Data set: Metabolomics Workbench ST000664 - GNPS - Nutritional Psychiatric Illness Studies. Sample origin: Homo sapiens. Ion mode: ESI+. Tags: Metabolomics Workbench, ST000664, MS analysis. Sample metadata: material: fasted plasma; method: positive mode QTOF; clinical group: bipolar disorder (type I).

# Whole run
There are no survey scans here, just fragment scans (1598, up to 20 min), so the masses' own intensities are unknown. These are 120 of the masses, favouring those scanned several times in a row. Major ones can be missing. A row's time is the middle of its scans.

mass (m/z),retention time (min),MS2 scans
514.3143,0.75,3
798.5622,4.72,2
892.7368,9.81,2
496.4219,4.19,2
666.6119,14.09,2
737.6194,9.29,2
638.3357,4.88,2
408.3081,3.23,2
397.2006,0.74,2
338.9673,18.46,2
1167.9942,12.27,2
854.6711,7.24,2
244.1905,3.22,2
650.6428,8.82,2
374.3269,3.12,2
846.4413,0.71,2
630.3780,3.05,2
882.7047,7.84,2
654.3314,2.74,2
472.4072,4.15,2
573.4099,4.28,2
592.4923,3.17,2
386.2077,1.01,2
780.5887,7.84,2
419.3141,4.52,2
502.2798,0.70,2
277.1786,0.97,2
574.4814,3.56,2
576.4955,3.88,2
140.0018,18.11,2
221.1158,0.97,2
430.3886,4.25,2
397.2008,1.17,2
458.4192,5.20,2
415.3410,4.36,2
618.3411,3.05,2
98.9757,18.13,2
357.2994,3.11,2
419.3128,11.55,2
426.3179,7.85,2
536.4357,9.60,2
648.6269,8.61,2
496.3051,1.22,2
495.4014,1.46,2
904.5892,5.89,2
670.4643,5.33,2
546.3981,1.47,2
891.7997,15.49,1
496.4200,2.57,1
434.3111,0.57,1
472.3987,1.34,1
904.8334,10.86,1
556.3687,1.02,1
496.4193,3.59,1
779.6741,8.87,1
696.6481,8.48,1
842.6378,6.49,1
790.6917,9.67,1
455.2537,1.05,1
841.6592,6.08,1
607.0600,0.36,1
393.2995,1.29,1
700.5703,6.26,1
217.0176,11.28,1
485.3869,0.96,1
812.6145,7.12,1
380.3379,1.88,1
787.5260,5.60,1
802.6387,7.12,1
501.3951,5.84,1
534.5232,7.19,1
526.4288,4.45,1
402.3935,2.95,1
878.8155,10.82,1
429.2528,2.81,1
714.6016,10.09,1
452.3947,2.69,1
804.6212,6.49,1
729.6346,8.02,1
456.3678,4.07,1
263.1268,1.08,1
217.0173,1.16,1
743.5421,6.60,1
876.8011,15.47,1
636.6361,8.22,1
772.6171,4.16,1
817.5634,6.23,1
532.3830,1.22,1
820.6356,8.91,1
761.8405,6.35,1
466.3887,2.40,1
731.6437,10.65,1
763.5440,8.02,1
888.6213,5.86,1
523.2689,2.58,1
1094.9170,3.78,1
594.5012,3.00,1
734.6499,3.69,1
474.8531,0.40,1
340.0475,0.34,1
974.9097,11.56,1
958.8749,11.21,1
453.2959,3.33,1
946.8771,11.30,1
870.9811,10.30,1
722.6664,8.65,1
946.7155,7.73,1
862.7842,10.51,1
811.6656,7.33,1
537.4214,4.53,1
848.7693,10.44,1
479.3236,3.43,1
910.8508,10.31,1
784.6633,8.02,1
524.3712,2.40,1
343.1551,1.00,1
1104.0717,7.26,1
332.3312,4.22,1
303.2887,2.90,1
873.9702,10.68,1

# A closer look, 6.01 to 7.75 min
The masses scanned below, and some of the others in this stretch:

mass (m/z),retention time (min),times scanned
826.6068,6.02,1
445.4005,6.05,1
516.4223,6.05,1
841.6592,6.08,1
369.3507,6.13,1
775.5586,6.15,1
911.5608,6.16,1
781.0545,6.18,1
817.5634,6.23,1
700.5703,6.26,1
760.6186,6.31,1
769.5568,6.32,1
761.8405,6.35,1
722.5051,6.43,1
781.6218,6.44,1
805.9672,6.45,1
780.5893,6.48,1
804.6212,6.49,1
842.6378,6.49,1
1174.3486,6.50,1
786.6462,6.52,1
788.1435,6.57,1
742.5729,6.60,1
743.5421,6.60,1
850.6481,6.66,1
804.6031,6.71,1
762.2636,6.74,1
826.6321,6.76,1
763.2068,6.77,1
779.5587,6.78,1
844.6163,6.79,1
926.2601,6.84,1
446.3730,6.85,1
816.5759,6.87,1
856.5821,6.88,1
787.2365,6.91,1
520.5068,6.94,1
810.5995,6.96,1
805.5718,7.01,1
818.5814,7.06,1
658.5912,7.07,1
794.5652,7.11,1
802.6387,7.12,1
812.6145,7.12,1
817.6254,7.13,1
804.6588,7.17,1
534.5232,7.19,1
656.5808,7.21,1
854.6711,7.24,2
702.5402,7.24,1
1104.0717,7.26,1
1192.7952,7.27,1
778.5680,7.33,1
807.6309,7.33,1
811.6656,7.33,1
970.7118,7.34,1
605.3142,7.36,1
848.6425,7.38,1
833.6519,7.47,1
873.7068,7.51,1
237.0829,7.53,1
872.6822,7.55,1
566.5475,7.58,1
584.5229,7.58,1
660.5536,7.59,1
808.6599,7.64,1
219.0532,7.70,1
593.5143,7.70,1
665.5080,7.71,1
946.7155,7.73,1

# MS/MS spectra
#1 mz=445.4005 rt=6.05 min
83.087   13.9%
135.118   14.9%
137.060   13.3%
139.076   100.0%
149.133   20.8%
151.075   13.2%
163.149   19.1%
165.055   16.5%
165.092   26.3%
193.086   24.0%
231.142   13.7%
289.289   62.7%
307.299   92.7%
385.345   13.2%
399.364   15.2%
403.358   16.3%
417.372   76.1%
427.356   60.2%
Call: Best ion formula, uncertain: C30H53O2+. (p = 0.53).
Assigned peaks:
- 135.118: C10H15+
- 137.060: C8H9O2+
- 139.076: C8H11O2+
- 149.133: C11H17+
- 151.075: C9H11O2+
- 163.149: C12H19+
- 165.092: C10H13O2+
- 289.289: C21H37+ (loss of C9H16O2)
- 307.299: C21H39O+ (loss of C9H14O)
- 385.345: C27H45O+ (loss of C3H8O)
- 399.364: C28H47O+ (loss of C2H6O)
- 403.358: C27H47O2+ (loss of C3H6)
- 417.372: C28H49O2+ (loss of C2H4)

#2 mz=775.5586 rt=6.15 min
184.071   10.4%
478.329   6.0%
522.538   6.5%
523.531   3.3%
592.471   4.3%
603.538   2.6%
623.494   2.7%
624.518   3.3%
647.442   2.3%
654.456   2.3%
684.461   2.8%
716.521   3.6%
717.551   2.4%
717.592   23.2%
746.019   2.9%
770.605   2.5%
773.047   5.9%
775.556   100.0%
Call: Best ion formula, uncertain: C41H80N2O9P+.

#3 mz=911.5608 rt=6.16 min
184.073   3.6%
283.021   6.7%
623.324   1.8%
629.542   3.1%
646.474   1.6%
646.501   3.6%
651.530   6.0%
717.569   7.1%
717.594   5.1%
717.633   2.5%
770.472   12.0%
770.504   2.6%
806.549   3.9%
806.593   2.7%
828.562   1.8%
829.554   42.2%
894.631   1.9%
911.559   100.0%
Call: Probably PI 38:3, C47H85O13P, as [M+Na]+. (p = 0.73).
Assigned peaks:
- 623.324: C29H52O12P+
- 829.554: C43H83NaO11P+ (loss of C4H2O2)
- 911.559: C47H85NaO13P+ precursor

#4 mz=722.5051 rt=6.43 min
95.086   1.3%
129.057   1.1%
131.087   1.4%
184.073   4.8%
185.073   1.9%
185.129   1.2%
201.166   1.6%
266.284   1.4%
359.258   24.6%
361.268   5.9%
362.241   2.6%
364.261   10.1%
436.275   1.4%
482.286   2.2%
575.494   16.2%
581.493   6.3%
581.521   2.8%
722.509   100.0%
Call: Best ion formula, uncertain: C41H73NO7P+. A better scan would help confirm this. (p = 0.65).
Assigned peaks:
- 95.086: C7H11+
- 184.073: C5H15NO4P+
- 266.284: C18H36N+
- 359.258: C23H35O3+
- 364.261: C18H39NO4P+
- 581.493: C39H65O3+ (loss of C2H8NO4P)
- 722.509: C41H73NO7P+ precursor

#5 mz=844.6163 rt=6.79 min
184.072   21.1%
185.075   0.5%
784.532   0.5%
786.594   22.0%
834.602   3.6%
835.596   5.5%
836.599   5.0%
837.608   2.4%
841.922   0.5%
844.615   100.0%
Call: Level 3: PC O-42:8 | C50H86NO7P | [M+H]+. Only the total of carbons and double bonds is known.
Assigned peaks:
- 786.594: C48H83O6P+•
- 844.615: C50H87NO7P+ precursor

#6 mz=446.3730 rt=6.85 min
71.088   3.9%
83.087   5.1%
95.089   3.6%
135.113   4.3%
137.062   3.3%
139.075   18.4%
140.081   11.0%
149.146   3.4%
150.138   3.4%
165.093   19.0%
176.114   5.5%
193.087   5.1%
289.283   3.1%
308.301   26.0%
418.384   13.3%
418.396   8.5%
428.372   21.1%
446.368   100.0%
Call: No confident formula. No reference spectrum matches.

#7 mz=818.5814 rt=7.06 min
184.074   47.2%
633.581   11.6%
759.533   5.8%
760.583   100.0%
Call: Likely formula C44H84NO10P ([M+H]+, ion C44H85NO10P+). (p = 0.97). Likely class: Glycerophospholipids.
Assigned peaks:
- 184.074: C5H15NO4P+
- 633.581: C41H77O4+ (loss of C3H8NO6P)
- 760.583: C42H83NO8P+ (loss of C2H2O2)

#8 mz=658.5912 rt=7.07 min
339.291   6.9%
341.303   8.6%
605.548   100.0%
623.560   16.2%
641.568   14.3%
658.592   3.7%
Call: Best ion formula, uncertain: C39H80NO6+.
Assigned peaks:
- 339.291: C21H39O3+
- 605.548: C39H73O4+ (loss of 2 H2O + NH3)
- 623.560: C39H75O5+ (loss of H2O + NH3)
- 658.592: C39H80NO6+ precursor

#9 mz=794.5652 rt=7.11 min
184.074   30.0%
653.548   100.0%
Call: Best ion formula, uncertain: C45H81NO8P+.

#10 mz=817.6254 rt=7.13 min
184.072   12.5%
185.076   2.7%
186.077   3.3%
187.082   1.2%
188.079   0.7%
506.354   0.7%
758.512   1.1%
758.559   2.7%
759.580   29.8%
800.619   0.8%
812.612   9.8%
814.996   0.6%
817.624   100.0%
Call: Likely formula C48H85N2O6P ([M+H]+, ion C48H86N2O6P+). (p = 0.72).
Assigned peaks:
- 184.072: C5H15NO4P+
- 759.580: C45H80N2O5P+ (loss of C3H6O)
- 817.624: C48H86N2O6P+ precursor

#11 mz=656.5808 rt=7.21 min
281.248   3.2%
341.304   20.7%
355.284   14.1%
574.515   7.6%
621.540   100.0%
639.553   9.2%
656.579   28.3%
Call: Best ion formula, uncertain: C39H78NO6+. This spectrum alone may not be enough to confirm it.

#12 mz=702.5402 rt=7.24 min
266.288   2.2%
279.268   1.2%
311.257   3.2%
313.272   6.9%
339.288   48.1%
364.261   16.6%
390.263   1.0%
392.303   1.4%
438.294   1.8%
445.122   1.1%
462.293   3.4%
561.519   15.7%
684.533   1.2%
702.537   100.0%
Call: Tentative: PE O-34:2 (C39H76NO7P, [M+H]+). (ether phosphatidylethanolamine).
Assigned peaks:
- 311.257: C19H35O3+
- 339.288: C21H39O3+
- 364.261: C18H39NO4P+
- 702.537: C39H77NO7P+ precursor

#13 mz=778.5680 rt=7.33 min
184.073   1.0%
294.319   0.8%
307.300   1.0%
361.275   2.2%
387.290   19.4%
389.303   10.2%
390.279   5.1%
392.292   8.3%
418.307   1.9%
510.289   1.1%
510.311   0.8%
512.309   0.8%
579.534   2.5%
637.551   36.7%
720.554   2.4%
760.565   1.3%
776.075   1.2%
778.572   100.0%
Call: Likely formula C45H80NO7P ([M+H]+, ion C45H81NO7P+). (p = 0.99). Likely class: Glycerophospholipids.
Assigned peaks:
- 361.275: C23H37O3+
- 387.290: C25H39O3+
- 389.303: C25H41O3+
- 392.292: C20H43NO4P+
- 418.307: C22H45NO4P+
- 579.534: C37H71O4+ (loss of C8H10NO3P)
- 778.572: C45H81NO7P+ precursor

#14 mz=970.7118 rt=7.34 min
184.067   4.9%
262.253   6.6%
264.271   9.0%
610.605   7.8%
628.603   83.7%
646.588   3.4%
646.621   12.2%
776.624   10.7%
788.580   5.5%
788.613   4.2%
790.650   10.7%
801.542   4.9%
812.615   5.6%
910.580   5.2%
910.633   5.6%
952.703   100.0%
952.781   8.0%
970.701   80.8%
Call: The ion is C54H100NO13+.

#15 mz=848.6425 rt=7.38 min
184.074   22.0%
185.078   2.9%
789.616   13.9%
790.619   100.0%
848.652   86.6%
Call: Best ion formula, uncertain: C50H89NO7P+. What was isolated is the M+2 isotope of that ion.

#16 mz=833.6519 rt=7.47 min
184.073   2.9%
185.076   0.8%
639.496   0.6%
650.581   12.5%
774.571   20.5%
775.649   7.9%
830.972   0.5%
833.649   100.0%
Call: The ion is C47H91N2NaO6P+. (p = 0.99) Likely class: Sphingolipids.

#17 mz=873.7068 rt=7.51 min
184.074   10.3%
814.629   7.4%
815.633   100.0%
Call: Likely formula C49H94NO8P ([M+NH4]+, ion C49H98N2O8P+). (p = 0.81).
Assigned peaks:
- 184.074: C5H15NO4P+
- 814.629: C46H89NO8P+ (loss of C3H9N)
- 815.633: C45H88N2O8P+ (loss of C4H10)

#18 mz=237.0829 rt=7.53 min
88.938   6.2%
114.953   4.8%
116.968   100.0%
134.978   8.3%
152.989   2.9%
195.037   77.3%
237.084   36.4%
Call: Reads as inorganic or metal-containing ion. (p = 0.93)

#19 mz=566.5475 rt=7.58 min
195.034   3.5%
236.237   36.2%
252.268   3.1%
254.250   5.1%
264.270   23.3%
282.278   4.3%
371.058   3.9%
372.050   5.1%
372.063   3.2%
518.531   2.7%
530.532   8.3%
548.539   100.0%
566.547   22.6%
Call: A weak lead: Cer 36:1;O2, C36H71NO3, [M+H]+. (p = 0.64).
Assigned peaks:
- 236.237: C16H30N+
- 254.250: C16H32NO+
- 264.270: C18H34N+
- 282.278: C18H36NO+
- 530.532: C36H68NO+ (loss of 2 H2O)
- 548.539: C36H70NO2+ (loss of H2O)
- 566.547: C36H72NO3+ precursor

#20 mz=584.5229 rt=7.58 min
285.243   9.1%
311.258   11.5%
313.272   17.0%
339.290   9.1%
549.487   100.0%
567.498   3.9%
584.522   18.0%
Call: Likely formula C35H66O5 ([M+NH4]+, ion C35H70NO5+). (p = 1.00). Likely class: Glycerolipids.
Assigned peaks:
- 285.243: C17H33O3+
- 311.258: C19H35O3+
- 313.272: C19H37O3+
- 339.290: C21H39O3+
- 549.487: C35H65O4+ (loss of H2O + NH3)
- 584.522: C35H70NO5+ precursor

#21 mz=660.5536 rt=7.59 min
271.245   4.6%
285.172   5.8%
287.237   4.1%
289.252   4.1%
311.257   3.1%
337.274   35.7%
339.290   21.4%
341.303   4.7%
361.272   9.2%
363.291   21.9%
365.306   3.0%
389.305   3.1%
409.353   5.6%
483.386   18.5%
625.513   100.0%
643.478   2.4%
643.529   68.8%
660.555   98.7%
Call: The ion is C41H74NO5+. (p = 1.00). Likely class: Glycerolipids.
Assigned peaks:
- 271.245: C20H31+
- 285.172: C15H25O5+
- 287.237: C20H31O+
- 289.252: C20H33O+
- 337.274: C21H37O3+
- 339.290: C21H39O3+
- 341.303: C21H41O3+
- 361.272: C23H37O3+
- 363.291: C23H39O3+
- 643.529: C41H71O5+ (loss of NH3)
- 660.555: C41H74NO5+ precursor

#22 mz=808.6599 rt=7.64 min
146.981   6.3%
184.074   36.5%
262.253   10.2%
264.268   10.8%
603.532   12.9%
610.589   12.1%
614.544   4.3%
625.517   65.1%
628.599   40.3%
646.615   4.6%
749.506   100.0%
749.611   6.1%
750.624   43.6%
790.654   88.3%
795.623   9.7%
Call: Precursor loses H2O to 790.654, C6H12O6 to 628.599. No confident formula. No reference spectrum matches.

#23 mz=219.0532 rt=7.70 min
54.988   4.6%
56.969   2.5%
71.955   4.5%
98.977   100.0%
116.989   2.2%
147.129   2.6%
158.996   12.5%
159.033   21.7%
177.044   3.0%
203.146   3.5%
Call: Reads as metal adduct ion. (p = 0.60)

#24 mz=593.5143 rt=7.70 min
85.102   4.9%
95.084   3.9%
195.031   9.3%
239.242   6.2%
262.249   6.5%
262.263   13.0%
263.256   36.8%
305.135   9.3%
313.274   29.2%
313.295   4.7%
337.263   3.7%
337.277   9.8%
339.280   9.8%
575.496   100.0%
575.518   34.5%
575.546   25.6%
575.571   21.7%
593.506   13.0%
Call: Best ion formula, uncertain: C37H69O5+.

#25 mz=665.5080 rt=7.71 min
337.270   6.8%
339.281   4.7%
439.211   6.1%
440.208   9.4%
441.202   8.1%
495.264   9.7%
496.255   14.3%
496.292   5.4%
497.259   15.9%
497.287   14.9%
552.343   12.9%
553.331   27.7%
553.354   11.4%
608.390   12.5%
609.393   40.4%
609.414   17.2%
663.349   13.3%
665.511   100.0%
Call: The ion is C41H70NaO5+. Another ion of the same compound would help confirm this.

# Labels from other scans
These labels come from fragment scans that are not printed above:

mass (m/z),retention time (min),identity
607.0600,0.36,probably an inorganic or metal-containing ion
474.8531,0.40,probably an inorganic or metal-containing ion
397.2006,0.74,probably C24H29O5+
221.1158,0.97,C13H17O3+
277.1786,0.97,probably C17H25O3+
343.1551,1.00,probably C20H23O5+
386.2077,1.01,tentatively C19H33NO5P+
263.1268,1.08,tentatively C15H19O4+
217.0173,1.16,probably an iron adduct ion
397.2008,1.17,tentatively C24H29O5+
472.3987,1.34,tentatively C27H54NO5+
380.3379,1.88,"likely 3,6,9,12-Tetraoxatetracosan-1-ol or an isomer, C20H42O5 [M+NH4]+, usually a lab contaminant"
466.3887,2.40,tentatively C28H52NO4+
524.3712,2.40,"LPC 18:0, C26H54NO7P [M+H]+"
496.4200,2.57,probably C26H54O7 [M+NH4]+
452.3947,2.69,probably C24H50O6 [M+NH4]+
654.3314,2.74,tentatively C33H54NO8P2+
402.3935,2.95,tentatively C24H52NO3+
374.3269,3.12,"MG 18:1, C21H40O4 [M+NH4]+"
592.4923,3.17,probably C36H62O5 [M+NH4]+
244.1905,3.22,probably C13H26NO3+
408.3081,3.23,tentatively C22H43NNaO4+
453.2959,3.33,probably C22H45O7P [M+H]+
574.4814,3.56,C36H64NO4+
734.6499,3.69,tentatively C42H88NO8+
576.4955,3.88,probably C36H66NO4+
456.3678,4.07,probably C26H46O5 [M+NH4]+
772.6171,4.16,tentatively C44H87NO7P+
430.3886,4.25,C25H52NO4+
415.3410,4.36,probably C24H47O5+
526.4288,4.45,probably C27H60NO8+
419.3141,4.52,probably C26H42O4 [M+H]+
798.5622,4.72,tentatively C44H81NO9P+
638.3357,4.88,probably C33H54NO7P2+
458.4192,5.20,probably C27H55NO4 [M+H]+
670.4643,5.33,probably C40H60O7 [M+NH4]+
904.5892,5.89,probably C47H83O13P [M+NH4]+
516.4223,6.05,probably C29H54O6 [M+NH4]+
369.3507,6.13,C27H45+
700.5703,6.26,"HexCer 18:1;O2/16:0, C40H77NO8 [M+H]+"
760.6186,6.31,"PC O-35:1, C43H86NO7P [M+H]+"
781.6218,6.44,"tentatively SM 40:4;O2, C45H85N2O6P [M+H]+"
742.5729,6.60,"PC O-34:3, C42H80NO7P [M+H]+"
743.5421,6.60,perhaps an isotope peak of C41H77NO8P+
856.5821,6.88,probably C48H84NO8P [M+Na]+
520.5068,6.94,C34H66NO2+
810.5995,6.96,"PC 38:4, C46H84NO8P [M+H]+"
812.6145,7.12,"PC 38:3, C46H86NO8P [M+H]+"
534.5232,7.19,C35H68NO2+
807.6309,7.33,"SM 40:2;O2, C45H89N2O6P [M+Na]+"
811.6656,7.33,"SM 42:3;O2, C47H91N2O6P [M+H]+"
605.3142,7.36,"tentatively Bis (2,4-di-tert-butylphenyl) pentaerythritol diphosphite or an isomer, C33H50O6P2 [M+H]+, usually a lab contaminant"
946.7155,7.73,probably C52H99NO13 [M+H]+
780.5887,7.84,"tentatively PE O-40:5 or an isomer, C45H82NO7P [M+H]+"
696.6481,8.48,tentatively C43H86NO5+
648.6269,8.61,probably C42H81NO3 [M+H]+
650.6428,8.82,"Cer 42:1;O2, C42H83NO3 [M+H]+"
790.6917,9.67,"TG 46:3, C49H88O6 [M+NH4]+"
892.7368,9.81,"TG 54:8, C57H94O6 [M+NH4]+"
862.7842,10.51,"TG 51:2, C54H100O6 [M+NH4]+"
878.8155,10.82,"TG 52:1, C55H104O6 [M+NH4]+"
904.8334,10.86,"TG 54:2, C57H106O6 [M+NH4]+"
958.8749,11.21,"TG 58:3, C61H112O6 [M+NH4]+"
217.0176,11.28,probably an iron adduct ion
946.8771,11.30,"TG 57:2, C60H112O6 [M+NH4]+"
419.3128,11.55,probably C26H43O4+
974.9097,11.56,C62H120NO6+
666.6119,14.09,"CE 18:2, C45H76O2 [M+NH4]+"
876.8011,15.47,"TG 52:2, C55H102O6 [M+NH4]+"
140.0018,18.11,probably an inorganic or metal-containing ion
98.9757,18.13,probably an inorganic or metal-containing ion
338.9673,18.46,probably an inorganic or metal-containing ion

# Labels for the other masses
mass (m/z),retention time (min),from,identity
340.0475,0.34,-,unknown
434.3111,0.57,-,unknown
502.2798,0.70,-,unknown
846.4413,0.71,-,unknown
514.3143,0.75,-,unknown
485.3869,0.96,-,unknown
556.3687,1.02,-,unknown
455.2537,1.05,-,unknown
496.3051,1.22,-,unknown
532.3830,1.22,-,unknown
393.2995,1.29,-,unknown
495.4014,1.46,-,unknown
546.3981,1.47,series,"likely an ethoxylated polymer, in a series 44.026 Da apart in neutral mass"
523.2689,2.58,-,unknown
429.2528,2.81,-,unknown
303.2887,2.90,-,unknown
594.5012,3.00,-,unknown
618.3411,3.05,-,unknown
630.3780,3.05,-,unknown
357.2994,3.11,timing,probably [M+H]+ of the molecule that gives 374.3269 (MG 18:1)
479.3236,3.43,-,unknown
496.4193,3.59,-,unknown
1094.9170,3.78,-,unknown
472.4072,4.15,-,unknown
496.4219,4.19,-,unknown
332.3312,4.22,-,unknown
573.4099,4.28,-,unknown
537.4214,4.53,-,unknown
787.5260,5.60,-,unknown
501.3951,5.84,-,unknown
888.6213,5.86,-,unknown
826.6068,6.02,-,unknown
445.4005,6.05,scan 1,tentatively C30H53O2+
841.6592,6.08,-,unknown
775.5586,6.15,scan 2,tentatively C41H80N2O9P+
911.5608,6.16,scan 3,"likely PI 38:3, C47H85O13P [M+Na]+"
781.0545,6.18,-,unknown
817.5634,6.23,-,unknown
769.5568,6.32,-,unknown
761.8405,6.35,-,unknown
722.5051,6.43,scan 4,tentatively C41H73NO7P+
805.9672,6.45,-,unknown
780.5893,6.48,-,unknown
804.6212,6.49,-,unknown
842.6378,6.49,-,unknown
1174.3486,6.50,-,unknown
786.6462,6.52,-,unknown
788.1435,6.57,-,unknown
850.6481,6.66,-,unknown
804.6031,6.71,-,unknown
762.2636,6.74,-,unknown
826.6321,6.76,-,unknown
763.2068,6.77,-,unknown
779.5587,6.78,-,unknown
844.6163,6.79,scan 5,"PC O-42:8, C50H86NO7P [M+H]+"
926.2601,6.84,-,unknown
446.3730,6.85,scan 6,unknown
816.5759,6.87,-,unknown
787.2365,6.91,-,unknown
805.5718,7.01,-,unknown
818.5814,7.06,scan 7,probably C44H84NO10P [M+H]+
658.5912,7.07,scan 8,tentatively C39H80NO6+
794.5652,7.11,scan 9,tentatively C45H81NO8P+
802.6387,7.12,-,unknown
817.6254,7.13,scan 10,probably C48H85N2O6P [M+H]+
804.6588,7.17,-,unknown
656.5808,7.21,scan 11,tentatively C39H78NO6+
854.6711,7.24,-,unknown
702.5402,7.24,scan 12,"tentatively PE O-34:2 or an isomer, C39H76NO7P [M+H]+"
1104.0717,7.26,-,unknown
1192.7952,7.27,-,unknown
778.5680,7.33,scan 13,probably C45H80NO7P [M+H]+
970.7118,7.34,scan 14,probably C54H100NO13+
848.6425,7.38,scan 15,perhaps an isotope peak of C50H89NO7P+
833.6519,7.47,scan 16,C47H91N2NaO6P+
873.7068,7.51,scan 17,probably C49H94NO8P [M+NH4]+
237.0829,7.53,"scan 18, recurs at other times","probably an inorganic or metal-containing ion (perhaps background, or a peak's tail)"
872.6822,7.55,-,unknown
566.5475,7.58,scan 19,"tentatively Cer 36:1;O2, C36H71NO3 [M+H]+"
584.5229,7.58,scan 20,probably C35H66O5 [M+NH4]+
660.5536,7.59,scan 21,C41H74NO5+
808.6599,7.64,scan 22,unknown
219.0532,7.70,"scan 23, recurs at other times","probably a metal adduct ion (perhaps background, or a peak's tail)"
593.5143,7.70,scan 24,tentatively C37H69O5+
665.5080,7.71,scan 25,probably C41H70NaO5+
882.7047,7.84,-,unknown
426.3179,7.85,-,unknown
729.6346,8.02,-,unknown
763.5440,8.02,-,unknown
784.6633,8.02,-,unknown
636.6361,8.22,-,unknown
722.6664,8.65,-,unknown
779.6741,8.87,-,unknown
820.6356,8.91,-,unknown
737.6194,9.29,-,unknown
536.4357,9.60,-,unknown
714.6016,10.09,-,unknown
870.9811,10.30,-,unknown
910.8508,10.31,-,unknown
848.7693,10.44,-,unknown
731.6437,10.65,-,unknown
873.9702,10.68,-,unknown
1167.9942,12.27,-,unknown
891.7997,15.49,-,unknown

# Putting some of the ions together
- At 3.12 min, 2 masses probably come from one molecule, MG 18:1 (C21H40O4): 374.3269 [M+NH4]+ and 357.2994 [M+H]+.